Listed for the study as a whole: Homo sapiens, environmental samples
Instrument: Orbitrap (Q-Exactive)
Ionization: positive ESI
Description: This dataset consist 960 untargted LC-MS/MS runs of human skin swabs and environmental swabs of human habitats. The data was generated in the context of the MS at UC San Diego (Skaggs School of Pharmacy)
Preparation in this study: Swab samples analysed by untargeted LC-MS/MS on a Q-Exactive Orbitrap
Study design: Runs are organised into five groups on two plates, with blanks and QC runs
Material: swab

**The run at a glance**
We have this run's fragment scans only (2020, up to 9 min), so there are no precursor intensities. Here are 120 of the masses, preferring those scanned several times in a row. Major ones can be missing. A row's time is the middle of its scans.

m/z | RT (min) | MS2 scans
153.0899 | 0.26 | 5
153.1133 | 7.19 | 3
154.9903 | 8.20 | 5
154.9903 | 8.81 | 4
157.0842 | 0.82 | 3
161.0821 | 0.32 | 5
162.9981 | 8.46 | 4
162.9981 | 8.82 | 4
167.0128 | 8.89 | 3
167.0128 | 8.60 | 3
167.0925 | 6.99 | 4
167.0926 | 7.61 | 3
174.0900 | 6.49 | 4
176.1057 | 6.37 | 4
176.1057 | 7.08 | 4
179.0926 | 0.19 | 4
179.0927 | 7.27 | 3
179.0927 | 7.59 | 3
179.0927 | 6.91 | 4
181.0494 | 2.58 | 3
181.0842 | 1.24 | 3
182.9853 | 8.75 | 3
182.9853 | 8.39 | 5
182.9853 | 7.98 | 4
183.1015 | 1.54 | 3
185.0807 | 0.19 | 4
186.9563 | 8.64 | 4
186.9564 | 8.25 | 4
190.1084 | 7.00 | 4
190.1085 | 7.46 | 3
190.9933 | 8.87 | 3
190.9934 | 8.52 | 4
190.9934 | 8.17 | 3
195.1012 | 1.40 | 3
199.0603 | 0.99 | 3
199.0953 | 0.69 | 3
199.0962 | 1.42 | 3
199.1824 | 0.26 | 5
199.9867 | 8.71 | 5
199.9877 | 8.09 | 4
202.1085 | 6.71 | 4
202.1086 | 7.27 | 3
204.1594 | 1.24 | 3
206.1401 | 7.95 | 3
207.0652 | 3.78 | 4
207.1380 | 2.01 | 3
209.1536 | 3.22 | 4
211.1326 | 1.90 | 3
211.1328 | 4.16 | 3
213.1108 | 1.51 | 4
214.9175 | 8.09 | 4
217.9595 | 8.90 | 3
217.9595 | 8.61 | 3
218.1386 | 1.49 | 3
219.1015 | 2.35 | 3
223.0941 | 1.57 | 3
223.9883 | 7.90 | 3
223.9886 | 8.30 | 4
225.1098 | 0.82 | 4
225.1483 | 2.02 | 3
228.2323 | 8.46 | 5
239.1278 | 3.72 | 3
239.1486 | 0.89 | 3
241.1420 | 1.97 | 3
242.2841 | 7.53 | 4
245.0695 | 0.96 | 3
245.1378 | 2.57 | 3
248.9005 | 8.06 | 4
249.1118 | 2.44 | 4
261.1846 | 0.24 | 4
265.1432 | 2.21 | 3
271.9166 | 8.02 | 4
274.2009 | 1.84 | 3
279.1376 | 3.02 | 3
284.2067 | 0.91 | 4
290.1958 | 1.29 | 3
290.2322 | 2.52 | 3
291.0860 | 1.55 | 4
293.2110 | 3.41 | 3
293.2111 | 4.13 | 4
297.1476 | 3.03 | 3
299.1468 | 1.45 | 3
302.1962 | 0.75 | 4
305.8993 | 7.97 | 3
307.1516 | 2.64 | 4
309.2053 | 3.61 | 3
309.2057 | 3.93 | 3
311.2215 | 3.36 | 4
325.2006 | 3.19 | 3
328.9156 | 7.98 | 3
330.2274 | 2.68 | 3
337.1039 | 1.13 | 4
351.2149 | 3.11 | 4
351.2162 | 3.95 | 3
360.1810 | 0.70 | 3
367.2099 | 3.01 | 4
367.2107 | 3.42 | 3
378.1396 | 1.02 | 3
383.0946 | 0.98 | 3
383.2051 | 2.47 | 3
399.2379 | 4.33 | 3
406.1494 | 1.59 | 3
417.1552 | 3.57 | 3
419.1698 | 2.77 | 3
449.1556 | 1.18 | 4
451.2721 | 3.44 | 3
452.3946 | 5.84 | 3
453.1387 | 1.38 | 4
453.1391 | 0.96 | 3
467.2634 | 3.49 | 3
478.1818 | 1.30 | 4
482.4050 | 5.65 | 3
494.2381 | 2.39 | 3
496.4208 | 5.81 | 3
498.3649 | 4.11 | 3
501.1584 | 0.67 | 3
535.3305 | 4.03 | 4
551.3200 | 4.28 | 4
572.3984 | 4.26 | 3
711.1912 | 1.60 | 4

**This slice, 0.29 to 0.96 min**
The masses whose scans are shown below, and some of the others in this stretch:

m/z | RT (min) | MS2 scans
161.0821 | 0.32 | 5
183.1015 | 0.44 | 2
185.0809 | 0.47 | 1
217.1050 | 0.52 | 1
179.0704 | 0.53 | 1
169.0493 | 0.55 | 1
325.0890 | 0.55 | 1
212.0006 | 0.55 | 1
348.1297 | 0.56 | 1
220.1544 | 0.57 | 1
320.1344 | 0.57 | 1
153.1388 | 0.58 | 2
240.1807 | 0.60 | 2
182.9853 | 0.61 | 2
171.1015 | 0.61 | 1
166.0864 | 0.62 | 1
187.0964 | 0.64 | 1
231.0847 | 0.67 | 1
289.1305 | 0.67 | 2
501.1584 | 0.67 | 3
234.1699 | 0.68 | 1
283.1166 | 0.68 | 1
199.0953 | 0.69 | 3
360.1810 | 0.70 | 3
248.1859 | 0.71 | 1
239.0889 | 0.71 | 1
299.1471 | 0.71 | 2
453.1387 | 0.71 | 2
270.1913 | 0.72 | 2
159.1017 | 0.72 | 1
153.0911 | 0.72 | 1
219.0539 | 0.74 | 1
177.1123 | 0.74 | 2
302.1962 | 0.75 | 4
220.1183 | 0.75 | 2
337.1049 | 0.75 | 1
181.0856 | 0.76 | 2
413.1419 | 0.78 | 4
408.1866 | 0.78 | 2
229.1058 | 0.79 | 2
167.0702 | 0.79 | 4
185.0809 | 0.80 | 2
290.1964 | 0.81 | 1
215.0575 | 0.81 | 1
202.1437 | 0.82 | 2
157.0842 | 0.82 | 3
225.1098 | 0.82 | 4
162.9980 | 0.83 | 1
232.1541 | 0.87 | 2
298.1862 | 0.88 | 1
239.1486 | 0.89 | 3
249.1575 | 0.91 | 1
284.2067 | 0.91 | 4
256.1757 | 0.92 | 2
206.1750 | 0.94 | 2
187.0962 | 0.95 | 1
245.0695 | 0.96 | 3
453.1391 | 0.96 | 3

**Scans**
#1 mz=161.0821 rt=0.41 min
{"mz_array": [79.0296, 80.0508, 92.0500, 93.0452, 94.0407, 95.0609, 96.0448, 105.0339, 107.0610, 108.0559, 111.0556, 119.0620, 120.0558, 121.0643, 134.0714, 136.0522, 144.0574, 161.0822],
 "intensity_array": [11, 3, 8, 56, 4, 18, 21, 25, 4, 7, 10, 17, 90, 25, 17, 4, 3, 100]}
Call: Ion formula C8H9N4+; adduct and structure open.
Fragment ions: 79.0296 C4H3N2+ (C4H6N2 lost); 92.0500 C6H6N+ (C2H3N3 lost); 93.0452 C5H5N2+ (C3H4N2 lost); 94.0407 C4H4N3+ (C4H5N lost); 95.0609 C5H7N2+ (C3H2N2 lost); 107.0610 C6H7N2+ (C2H2N2 lost); 108.0559 C5H6N3+ (C3H3N lost); 120.0558 C6H6N3+ (C2H3N lost); 121.0643 C6H7N3+•; 134.0714 C7H8N3+ (HCN lost); 161.0822 C8H9N4+ precursor

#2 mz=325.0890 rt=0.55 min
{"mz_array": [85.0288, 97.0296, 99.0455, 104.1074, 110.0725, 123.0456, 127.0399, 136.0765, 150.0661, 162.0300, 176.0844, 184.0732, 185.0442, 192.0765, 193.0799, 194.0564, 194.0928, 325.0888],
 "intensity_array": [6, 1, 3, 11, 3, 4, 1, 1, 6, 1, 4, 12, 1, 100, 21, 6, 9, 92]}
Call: Ion formula C13H18NaO8+; adduct and structure open. Class: Organooxygen compounds. This ion alone may not settle the call.
Fragment ions: 85.0288 C4H5O2+; 325.0888 C13H18NaO8+ precursor

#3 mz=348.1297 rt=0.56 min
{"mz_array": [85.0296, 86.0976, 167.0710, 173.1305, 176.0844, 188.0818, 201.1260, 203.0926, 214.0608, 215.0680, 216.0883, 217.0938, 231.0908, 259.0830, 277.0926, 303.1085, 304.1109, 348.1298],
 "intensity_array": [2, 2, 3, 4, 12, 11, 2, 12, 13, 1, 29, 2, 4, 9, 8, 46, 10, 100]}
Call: Kinetin Riboside, OCC1OC(n2cnc3c(NCc4ccco4)ncnc32)C(O)C1O or a close isomer (C15H17N5O5, [M+H]+).
Fragment ions: 167.0710 C9H11O3+; 188.0818 C10H10N3O+; 203.0926 C10H11N4O+; 214.0608 C11H8N3O2+; 216.0883 C10H10N5O+; 259.0830 C12H11N4O3+ (C3H7NO2 lost); 277.0926 C12H13N4O4+ (C3H5NO lost); 303.1085 C14H15N4O4+ (CH3NO lost); 348.1298 C15H18N5O5+ precursor
Chance of each structure for C15H17N5O5 [M+H]+: 0.49 Kinetin Riboside, OCC1OC(n2cnc3c(NCc4ccco4)ncnc32)C(O)C1O; 0.06 CC#Cc1nc(N)c2c(C(N)=O)cn(C3OC(CO)C(O)C3O)c2n1; 0.45 something else

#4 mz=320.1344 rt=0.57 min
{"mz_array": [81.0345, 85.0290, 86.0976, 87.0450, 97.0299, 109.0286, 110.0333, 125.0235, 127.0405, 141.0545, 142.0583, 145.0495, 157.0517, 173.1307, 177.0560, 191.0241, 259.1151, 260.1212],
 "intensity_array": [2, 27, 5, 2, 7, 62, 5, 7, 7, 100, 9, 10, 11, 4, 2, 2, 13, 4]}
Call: Likely formula C13H18O8 ([M+NH4]+, ion C13H22NO8+).
Fragment ions: 85.0290 C4H5O2+; 109.0286 C6H5O2+; 125.0235 C6H5O3+; 141.0545 C7H9O3+; 145.0495 C6H9O4+; 157.0517 C10H7NO+•
Chance of each structure for C13H18O8 [M+NH4]+: 0.26 Methoxybenzenediol + O-Hex, COc1cc(O)ccc1OC1OC(CO)C(O)C(O)C1O; 0.13 COc1cc(O)cc(OC2OC(CO)C(O)C(O)C2O)c1; 0.12 Tachioside, COc1cc(OC2OC(CO)C(O)C(O)C2O)ccc1O; 0.07 COc1ccc(O)c(OC2OC(CO)C(O)C(O)C2O)c1; 0.06 COc1c(O)cccc1OC1OC(CO)C(O)C(O)C1O; 0.36 something else

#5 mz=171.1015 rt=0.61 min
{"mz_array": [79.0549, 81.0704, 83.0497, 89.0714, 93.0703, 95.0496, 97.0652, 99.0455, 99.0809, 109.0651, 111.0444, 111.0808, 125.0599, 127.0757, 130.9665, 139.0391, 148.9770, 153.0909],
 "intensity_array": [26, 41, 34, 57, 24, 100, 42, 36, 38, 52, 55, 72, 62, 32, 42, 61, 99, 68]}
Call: Likely formula C9H14O3 ([M+H]+, ion C9H15O3+).
Fragment ions: 79.0549 C6H7+ (C3H8O3 lost); 81.0704 C6H9+ (C3H6O3 lost); 83.0497 C5H7O+ (C4H8O2 lost); 93.0703 C7H9+ (C2H6O3 lost); 95.0496 C6H7O+ (C3H8O2 lost); 97.0652 C6H9O+ (C3H6O2 lost); 99.0809 C6H11O+ (C3H4O2 lost); 109.0651 C7H9O+ (C2H6O2 lost); 111.0444 C6H7O2+ (C3H8O lost); 111.0808 C7H11O+ (C2H4O2 lost); 125.0599 C7H9O2+ (C2H6O lost); 127.0757 C7H11O2+ (C2H4O lost); 153.0909 C9H13O2+ (H2O lost)

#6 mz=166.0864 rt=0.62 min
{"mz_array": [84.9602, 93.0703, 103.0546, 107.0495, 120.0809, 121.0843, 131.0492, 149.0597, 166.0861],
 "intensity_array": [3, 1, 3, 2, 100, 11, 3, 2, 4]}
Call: Ion formula C9H12NO2+; adduct and structure open. Class: Carboxylic acids and derivatives.
Fragment ions: 120.0809 C8H10N+ (CH2O2 lost); 166.0861 C9H12NO2+ precursor

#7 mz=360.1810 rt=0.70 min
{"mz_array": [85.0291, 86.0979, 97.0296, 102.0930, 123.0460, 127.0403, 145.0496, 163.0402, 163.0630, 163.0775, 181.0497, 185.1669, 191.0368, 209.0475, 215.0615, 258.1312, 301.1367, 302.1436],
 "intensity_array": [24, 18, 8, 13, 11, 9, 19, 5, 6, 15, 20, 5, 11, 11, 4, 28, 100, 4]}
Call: Best ion formula, uncertain: C20H26NO5+. This scan alone may not settle the call. Some main peaks are unassigned, so the spectrum may be mixed.

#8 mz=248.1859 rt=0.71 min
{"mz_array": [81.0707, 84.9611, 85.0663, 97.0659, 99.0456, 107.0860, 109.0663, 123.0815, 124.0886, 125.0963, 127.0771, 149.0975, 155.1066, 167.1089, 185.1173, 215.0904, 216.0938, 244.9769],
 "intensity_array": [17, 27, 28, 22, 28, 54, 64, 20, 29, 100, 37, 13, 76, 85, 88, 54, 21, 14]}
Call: Best ion formula, uncertain: C12H26NO4+. This scan alone may not settle the call.

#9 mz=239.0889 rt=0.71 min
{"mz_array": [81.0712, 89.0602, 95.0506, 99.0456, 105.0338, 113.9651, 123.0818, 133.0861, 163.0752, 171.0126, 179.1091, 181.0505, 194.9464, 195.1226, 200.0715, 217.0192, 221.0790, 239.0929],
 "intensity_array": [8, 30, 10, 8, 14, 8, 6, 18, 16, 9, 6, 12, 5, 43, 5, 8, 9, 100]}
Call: Neutral losses: H2O to 221.0790. By mass alone: 133.0861 C6H13O3+, 89.0602 C4H9O2+. Possible markers: 133.0861 (polyethylene glycol unit), 89.0602 (polyethylene glycol unit).

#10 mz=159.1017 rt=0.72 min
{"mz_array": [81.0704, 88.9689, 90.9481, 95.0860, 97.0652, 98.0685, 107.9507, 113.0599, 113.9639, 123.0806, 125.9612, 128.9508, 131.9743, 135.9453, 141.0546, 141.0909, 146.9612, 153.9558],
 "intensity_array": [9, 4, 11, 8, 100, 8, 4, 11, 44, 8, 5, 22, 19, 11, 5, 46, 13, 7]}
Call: Likely formula C8H14O3 ([M+H]+, ion C8H15O3+).
Fragment ions: 81.0704 C6H9+ (C2H6O3 lost); 95.0860 C7H11+ (CH2O2 + H2O lost); 97.0652 C6H9O+ (C2H6O2 lost); 113.0599 C6H9O2+ (C2H6O lost); 141.0909 C8H13O2+ (H2O lost)

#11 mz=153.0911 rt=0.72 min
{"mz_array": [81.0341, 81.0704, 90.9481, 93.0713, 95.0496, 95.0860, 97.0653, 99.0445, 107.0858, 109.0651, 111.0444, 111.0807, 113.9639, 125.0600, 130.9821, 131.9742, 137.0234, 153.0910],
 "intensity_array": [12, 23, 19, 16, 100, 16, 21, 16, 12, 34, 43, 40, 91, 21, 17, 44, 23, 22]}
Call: Likely formula C9H12O2 ([M+H]+, ion C9H13O2+).
Fragment ions: 81.0341 C5H5O+ (C4H8O lost); 81.0704 C6H9+ (C3H4O2 lost); 95.0496 C6H7O+ (C3H6O lost); 95.0860 C7H11+ (C2H2O2 lost); 97.0653 C6H9O+ (C3H4O lost); 99.0445 C5H7O2+ (C4H6 lost); 107.0858 C8H11+ (CH2O2 lost); 109.0651 C7H9O+ (C2H4O lost); 111.0444 C6H7O2+ (C3H6 lost); 111.0807 C7H11O+ (C2H2O lost); 125.0600 C7H9O2+ (C2H4 lost); 153.0910 C9H13O2+ precursor

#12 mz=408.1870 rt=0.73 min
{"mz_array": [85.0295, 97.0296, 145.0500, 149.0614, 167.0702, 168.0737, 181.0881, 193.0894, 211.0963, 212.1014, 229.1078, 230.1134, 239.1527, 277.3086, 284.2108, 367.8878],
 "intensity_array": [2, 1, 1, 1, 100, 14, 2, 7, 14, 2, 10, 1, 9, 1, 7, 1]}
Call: [M+NH4]+ of C17H26O10; a weak lead is COc1cc(CC(O)CO)cc(OC)c1OC1OC(CO)C(O)C(O)C1O or something close to it.
Fragment ions: 167.0702 C9H11O3+; 211.0963 C11H15O4+; 229.1078 C11H17O5+

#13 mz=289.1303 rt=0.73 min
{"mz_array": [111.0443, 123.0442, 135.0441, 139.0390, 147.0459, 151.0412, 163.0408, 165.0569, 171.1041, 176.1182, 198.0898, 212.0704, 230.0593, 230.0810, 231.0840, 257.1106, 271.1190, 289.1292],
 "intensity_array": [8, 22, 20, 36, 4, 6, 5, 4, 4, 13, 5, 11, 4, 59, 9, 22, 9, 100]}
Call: Likely formula C14H16N4O3 ([M+H]+, ion C14H17N4O3+).
Fragment ions: 111.0443 C6H7O2+; 123.0442 C7H7O2+; 135.0441 C8H7O2+; 139.0390 C7H7O3+; 176.1182 C10H14N3+; 212.0704 C13H10NO2+ (CH7N3O lost); 230.0810 C13H12NO3+ (CH5N3 lost); 271.1190 C14H15N4O2+ (H2O lost); 289.1292 C14H17N4O3+ precursor

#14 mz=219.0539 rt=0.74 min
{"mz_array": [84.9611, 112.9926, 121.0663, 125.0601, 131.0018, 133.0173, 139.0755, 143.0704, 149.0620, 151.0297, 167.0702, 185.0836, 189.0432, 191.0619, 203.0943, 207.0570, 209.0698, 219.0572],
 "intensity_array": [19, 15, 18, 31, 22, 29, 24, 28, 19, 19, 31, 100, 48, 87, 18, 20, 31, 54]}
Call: Reads as iron adduct ion (FeC5H15N4O2+). This scan alone may not settle the call.

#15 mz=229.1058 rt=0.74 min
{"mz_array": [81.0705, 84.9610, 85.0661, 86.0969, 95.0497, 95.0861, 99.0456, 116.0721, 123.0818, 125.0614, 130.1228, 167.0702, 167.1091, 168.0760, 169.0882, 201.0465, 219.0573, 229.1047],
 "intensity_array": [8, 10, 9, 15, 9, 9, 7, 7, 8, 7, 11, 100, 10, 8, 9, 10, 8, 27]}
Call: By mass alone: 95.0861 C7H11+, 95.0497 C6H7O+, 86.0969 C5H12N+, 81.0705 C6H9+. Possible markers: 86.0969 (leucine or isoleucine immonium).

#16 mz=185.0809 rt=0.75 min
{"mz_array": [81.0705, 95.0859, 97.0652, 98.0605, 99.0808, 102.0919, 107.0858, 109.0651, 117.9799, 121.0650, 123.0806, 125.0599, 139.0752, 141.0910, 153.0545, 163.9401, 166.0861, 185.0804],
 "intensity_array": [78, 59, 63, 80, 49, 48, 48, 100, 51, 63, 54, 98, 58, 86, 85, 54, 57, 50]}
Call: Ion formula C9H13O4+; adduct and structure open.
Fragment ions: 81.0705 C6H9+; 95.0859 C7H11+ (C2H2O4 lost); 97.0652 C6H9O+ (C3H4O3 lost); 99.0808 C6H11O+ (C3H2O3 lost); 107.0858 C8H11+ (CH2O4 lost); 109.0651 C7H9O+ (C2H4O3 lost); 121.0650 C8H9O+ (CH2O2 + H2O lost); 125.0599 C7H9O2+ (C2H4O2 lost); 139.0752 C8H11O2+ (CH2O2 lost); 141.0910 C8H13O2+ (CO2 lost); 153.0545 C8H9O3+ (CH4O lost); 185.0804 C9H13O4+ precursor

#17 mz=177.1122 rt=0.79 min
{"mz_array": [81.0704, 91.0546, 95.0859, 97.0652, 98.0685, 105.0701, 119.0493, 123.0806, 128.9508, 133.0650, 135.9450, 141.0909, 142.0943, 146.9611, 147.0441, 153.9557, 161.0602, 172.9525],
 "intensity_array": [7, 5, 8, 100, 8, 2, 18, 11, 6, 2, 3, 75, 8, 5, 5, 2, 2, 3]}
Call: Likely formula C8H16O4 ([M+H]+, ion C8H17O4+).
Fragment ions: 81.0704 C6H9+; 91.0546 C7H7+; 95.0859 C7H11+; 97.0652 C6H9O+; 141.0909 C8H13O2+ (2 H2O lost)
Chance of each structure for C8H16O4 [M+H]+: 0.18 CC(O)C1(O)CCC(O)OC1C (in silico); 0.04 2,3-Dihydropyrenophorolic acid, CC(O)CCC(O)CCC(=O)O; 0.78 something else

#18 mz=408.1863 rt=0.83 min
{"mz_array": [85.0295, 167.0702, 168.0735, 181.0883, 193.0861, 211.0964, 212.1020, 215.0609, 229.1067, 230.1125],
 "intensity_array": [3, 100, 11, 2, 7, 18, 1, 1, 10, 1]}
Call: [M+NH4]+ of C17H26O10; a weak lead is COc1cc(CC(O)CO)cc(OC)c1OC1OC(CO)C(O)C(O)C1O or something close to it.
Fragment ions: 167.0702 C9H11O3+; 193.0861 C11H13O3+; 211.0964 C11H15O4+; 229.1067 C11H17O5+

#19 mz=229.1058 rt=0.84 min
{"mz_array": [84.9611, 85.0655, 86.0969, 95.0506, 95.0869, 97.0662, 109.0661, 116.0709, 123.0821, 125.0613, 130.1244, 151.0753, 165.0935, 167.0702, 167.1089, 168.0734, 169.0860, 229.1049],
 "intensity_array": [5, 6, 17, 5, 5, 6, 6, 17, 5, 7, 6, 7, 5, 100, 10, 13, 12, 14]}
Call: Neutral losses: C2H4O2 to 169.0860. By mass alone: 86.0969 C5H12N+, 85.0655 C5H9O+. Possible markers: 86.0969 (leucine or isoleucine immonium).

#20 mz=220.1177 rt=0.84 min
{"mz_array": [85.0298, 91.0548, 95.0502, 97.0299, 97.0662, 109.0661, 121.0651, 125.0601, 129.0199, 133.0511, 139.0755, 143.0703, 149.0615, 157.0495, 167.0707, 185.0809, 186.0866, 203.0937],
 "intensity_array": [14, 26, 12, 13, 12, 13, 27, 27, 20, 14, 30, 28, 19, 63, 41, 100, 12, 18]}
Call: Likely formula C9H14O5 ([M+NH4]+, ion C9H18NO5+).
Fragment ions: 91.0548 C7H7+; 121.0651 C8H9O+; 125.0601 C7H9O2+; 139.0755 C8H11O2+; 143.0703 C7H11O3+ (C2H7NO2 lost); 157.0495 C7H9O4+; 167.0707 C9H11O3+ (2 H2O + NH3 lost); 185.0809 C9H13O4+ (H2O + NH3 lost)

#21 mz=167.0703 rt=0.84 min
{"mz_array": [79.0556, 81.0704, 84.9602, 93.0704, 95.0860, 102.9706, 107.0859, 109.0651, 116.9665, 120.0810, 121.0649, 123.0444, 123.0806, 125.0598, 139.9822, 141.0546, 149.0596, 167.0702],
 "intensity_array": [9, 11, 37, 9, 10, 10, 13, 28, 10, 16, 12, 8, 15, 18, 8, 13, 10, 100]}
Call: Elutes with scan 20, and the two masses fit one molecule, C9H14O5, as [M+NH4]+ there and [M+H-2H2O]+ here. Going by this scan only: Neutral losses: H2O to 149.0596, C2H2O to 125.0598, CH2O2 to 121.0649, C3H2O3 to 81.0704. By mass alone: 141.0546 C7H9O3+, 125.0598 C7H9O2+, 123.0444 C7H7O2+, 121.0649 C8H9O+, 109.0651 C7H9O+, 107.0859 C8H11+, 95.0860 C7H11+, 93.0704 C7H9+, 81.0704 C6H9+.

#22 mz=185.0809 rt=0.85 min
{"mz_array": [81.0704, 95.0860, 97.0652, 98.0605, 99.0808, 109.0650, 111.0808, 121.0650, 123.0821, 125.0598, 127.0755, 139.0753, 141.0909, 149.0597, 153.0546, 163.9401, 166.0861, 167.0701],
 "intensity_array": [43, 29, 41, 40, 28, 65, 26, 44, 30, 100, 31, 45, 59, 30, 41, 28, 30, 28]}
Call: Appears at about the same time as scan 20, and the two masses fit one molecule, C9H14O5, as [M+NH4]+ there and [M+H-H2O]+ here. That would make the ion C9H13O4+.
Fragment ions: 81.0704 C6H9+; 95.0860 C7H11+ (C2H2O4 lost); 97.0652 C6H9O+ (C3H4O3 lost); 99.0808 C6H11O+ (C3H2O3 lost); 109.0650 C7H9O+ (C2H4O3 lost); 111.0808 C7H11O+ (C2H2O3 lost); 121.0650 C8H9O+ (CH2O2 + H2O lost); 125.0598 C7H9O2+ (C2H4O2 lost); 127.0755 C7H11O2+ (C2H2O2 lost); 139.0753 C8H11O2+ (CH2O2 lost); 141.0909 C8H13O2+ (CO2 lost); 149.0597 C9H9O2+ (2 H2O lost); 153.0546 C8H9O3+ (CH4O lost); 167.0701 C9H11O3+ (H2O lost)

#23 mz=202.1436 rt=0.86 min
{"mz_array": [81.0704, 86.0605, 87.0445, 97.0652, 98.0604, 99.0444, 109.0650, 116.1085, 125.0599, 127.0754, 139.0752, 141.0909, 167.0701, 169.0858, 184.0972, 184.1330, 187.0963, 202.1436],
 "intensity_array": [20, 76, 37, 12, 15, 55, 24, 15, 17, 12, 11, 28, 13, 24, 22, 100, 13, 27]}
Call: Likely formula C10H19NO3 ([M+H]+, ion C10H20NO3+).
Fragment ions: 81.0704 C6H9+; 86.0605 C4H8NO+; 87.0445 C4H7O2+; 97.0652 C6H9O+; 98.0604 C5H8NO+; 99.0444 C5H7O2+; 109.0650 C7H9O+; 125.0599 C7H9O2+; 127.0754 C7H11O2+ (C3H9NO lost); 139.0752 C8H11O2+; 141.0909 C8H13O2+ (C2H7NO lost); 184.1330 C10H18NO2+ (H2O lost); 202.1436 C10H20NO3+ precursor

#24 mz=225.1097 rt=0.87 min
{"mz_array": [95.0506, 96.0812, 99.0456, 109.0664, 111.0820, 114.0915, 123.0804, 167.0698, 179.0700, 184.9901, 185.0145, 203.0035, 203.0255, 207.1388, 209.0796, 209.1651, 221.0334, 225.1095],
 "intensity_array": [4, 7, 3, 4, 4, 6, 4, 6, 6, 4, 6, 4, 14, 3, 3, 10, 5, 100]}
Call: Best ion formula, uncertain: C10H18NaO4+.

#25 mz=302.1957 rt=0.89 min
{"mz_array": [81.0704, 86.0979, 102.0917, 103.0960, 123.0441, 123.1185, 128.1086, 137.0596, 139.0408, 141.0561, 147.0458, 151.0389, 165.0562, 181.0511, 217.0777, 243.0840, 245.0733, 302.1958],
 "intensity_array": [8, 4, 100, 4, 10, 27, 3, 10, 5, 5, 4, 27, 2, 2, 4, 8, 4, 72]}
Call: [M+H]+ of C15H27NO5; best candidate, uncertain: CC1(C)CC(OC(=O)CCC(=O)O)CC(C)(C)N1CCO. This scan alone may not settle the call.
Fragment ions: 81.0704 C6H9+; 102.0917 C5H12NO+; 123.0441 C7H7O2+; 137.0596 C8H9O2+; 151.0389 C8H7O3+; 302.1958 C15H28NO5+ precursor
Chance of each structure for C15H27NO5 [M+H]+: 0.60 CC1(C)CC(OC(=O)CCC(=O)O)CC(C)(C)N1CCO; 0.04 CC1(C)CC(O)CC(C)(C)N1CCOC(=O)CCC(=O)O; 0.03 CCON1C(C)(C)CC(OC(=O)CCC(=O)O)CC1(C)C; 0.03 CC(O)N1C(C)(C)CC(OC(=O)CCC(=O)O)CC1(C)C; 0.30 something else

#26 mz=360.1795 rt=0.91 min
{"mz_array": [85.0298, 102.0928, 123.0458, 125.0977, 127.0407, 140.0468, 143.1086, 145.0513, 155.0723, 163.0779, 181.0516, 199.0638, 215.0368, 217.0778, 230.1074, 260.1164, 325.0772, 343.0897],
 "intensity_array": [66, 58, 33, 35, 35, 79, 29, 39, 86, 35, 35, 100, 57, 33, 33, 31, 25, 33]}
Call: Best ion formula, uncertain: C20H26NO5+. This scan alone may not settle the call.

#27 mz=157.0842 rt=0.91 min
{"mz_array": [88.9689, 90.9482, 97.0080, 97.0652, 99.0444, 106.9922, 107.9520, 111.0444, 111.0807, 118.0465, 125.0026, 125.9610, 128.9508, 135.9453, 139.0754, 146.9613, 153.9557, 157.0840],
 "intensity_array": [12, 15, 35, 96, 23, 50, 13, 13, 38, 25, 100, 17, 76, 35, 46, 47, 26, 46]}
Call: Best ion formula, uncertain: C6H14NaO3+. The call may need more than this one scan. Some main peaks are unassigned, so the spectrum may be mixed.

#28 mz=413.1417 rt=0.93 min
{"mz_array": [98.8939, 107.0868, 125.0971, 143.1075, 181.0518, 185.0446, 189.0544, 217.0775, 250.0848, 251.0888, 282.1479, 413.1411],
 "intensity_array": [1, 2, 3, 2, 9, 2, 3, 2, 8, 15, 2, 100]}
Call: Comes out with scan 12, and together they fit one molecule, C17H26O10, as [M+NH4]+ there and [M+Na]+ here. That would make the ion C17H26NaO10+.
Fragment ions: 143.1075 C8H15O2+; 185.0446 C8H9O5+; 189.0544 C11H9O3+; 251.0888 C11H16NaO5+; 413.1411 C17H26NaO10+ precursor
Chance of each structure for C17H26O10 [M+Na]+: 0.43 COc1cc(CC(O)CO)cc(OC)c1OC1OC(CO)C(O)C(O)C1O; 0.57 something else

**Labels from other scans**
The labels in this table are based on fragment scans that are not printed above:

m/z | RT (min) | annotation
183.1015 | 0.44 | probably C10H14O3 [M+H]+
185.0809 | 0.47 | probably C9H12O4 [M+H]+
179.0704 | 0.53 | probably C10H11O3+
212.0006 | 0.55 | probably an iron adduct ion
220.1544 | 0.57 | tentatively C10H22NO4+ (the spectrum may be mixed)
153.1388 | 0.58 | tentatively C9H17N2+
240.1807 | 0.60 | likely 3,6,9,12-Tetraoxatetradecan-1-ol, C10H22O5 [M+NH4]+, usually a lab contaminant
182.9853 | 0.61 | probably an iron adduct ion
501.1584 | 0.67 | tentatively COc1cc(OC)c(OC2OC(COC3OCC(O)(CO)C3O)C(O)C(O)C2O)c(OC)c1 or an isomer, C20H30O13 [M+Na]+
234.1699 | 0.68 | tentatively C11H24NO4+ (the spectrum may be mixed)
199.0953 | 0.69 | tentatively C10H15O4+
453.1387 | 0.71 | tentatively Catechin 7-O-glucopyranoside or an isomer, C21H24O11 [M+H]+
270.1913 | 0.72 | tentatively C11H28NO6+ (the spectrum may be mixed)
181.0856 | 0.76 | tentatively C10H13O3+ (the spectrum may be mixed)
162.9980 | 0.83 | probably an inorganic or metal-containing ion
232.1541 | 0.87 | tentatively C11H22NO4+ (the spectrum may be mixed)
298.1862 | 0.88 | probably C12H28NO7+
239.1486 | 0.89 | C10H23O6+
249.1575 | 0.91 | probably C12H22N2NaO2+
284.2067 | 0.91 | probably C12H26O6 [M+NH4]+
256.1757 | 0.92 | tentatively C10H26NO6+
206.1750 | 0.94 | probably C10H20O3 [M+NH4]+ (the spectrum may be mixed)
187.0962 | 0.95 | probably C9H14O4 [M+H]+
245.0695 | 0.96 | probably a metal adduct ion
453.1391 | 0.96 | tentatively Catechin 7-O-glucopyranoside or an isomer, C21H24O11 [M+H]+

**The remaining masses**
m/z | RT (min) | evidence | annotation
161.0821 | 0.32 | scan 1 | C8H9N4+
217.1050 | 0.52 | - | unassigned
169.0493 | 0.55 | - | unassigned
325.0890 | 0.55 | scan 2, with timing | probably [M+Na]+ of the molecule that gives 320.1344 (C13H18O8)
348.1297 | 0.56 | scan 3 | Kinetin Riboside or an isomer, C15H17N5O5 [M+H]+
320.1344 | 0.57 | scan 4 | probably C13H18O8 [M+NH4]+
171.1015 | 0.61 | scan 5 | probably C9H14O3 [M+H]+
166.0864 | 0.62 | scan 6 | C9H12NO2+
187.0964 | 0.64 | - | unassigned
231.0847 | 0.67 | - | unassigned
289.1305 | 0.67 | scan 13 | probably C14H16N4O3 [M+H]+
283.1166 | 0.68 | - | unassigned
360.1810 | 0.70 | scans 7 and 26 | tentatively C20H26NO5+ (the spectrum may be mixed)
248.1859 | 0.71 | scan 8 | tentatively C12H26NO4+
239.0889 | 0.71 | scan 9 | unassigned
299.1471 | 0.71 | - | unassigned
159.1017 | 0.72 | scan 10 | probably C8H14O3 [M+H]+
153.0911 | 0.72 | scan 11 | probably C9H12O2 [M+H]+
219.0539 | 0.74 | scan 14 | probably an iron adduct ion
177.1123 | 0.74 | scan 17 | probably C8H16O4 [M+H]+
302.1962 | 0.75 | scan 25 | tentatively CC1(C)CC(OC(=O)CCC(=O)O)CC(C)(C)N1CCO, C15H27NO5 [M+H]+, usually a lab contaminant
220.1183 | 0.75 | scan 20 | probably C9H14O5 [M+NH4]+
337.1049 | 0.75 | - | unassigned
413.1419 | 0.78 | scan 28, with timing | probably [M+Na]+ of the molecule that gives 408.1866 (tentatively COc1cc(CC(O)CO)cc(OC)c1OC1OC(CO)C(O)C(O)C1O or an isomer)
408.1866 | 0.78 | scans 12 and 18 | tentatively COc1cc(CC(O)CO)cc(OC)c1OC1OC(CO)C(O)C(O)C1O or an isomer, C17H26O10 [M+NH4]+
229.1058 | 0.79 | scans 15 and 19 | unassigned
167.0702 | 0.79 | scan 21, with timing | probably [M+H-H2O]+ of the molecule that gives 185.0809 (C9H12O4)
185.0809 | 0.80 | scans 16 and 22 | probably C9H12O4 [M+H]+
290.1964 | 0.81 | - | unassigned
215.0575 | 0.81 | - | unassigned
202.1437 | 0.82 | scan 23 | probably C10H19NO3 [M+H]+
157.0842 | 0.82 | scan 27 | tentatively C6H14NaO3+ (the spectrum may be mixed)
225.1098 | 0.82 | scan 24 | tentatively C10H18NaO4+

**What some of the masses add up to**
- At 0.57 min, 2 masses probably come from one molecule, C13H18O8: 320.1344 [M+NH4]+ and 325.0890 [M+Na]+.
- At 0.78 min, 2 masses probably come from one molecule, tentatively COc1cc(CC(O)CO)cc(OC)c1OC1OC(CO)C(O)C(O)C1O or an isomer (C17H26O10): 408.1866 [M+NH4]+ and 413.1419 [M+Na]+.
- At 0.80 min, 2 masses probably come from one molecule, C9H12O4: 185.0809 [M+H]+ and 167.0702 [M+H-H2O]+.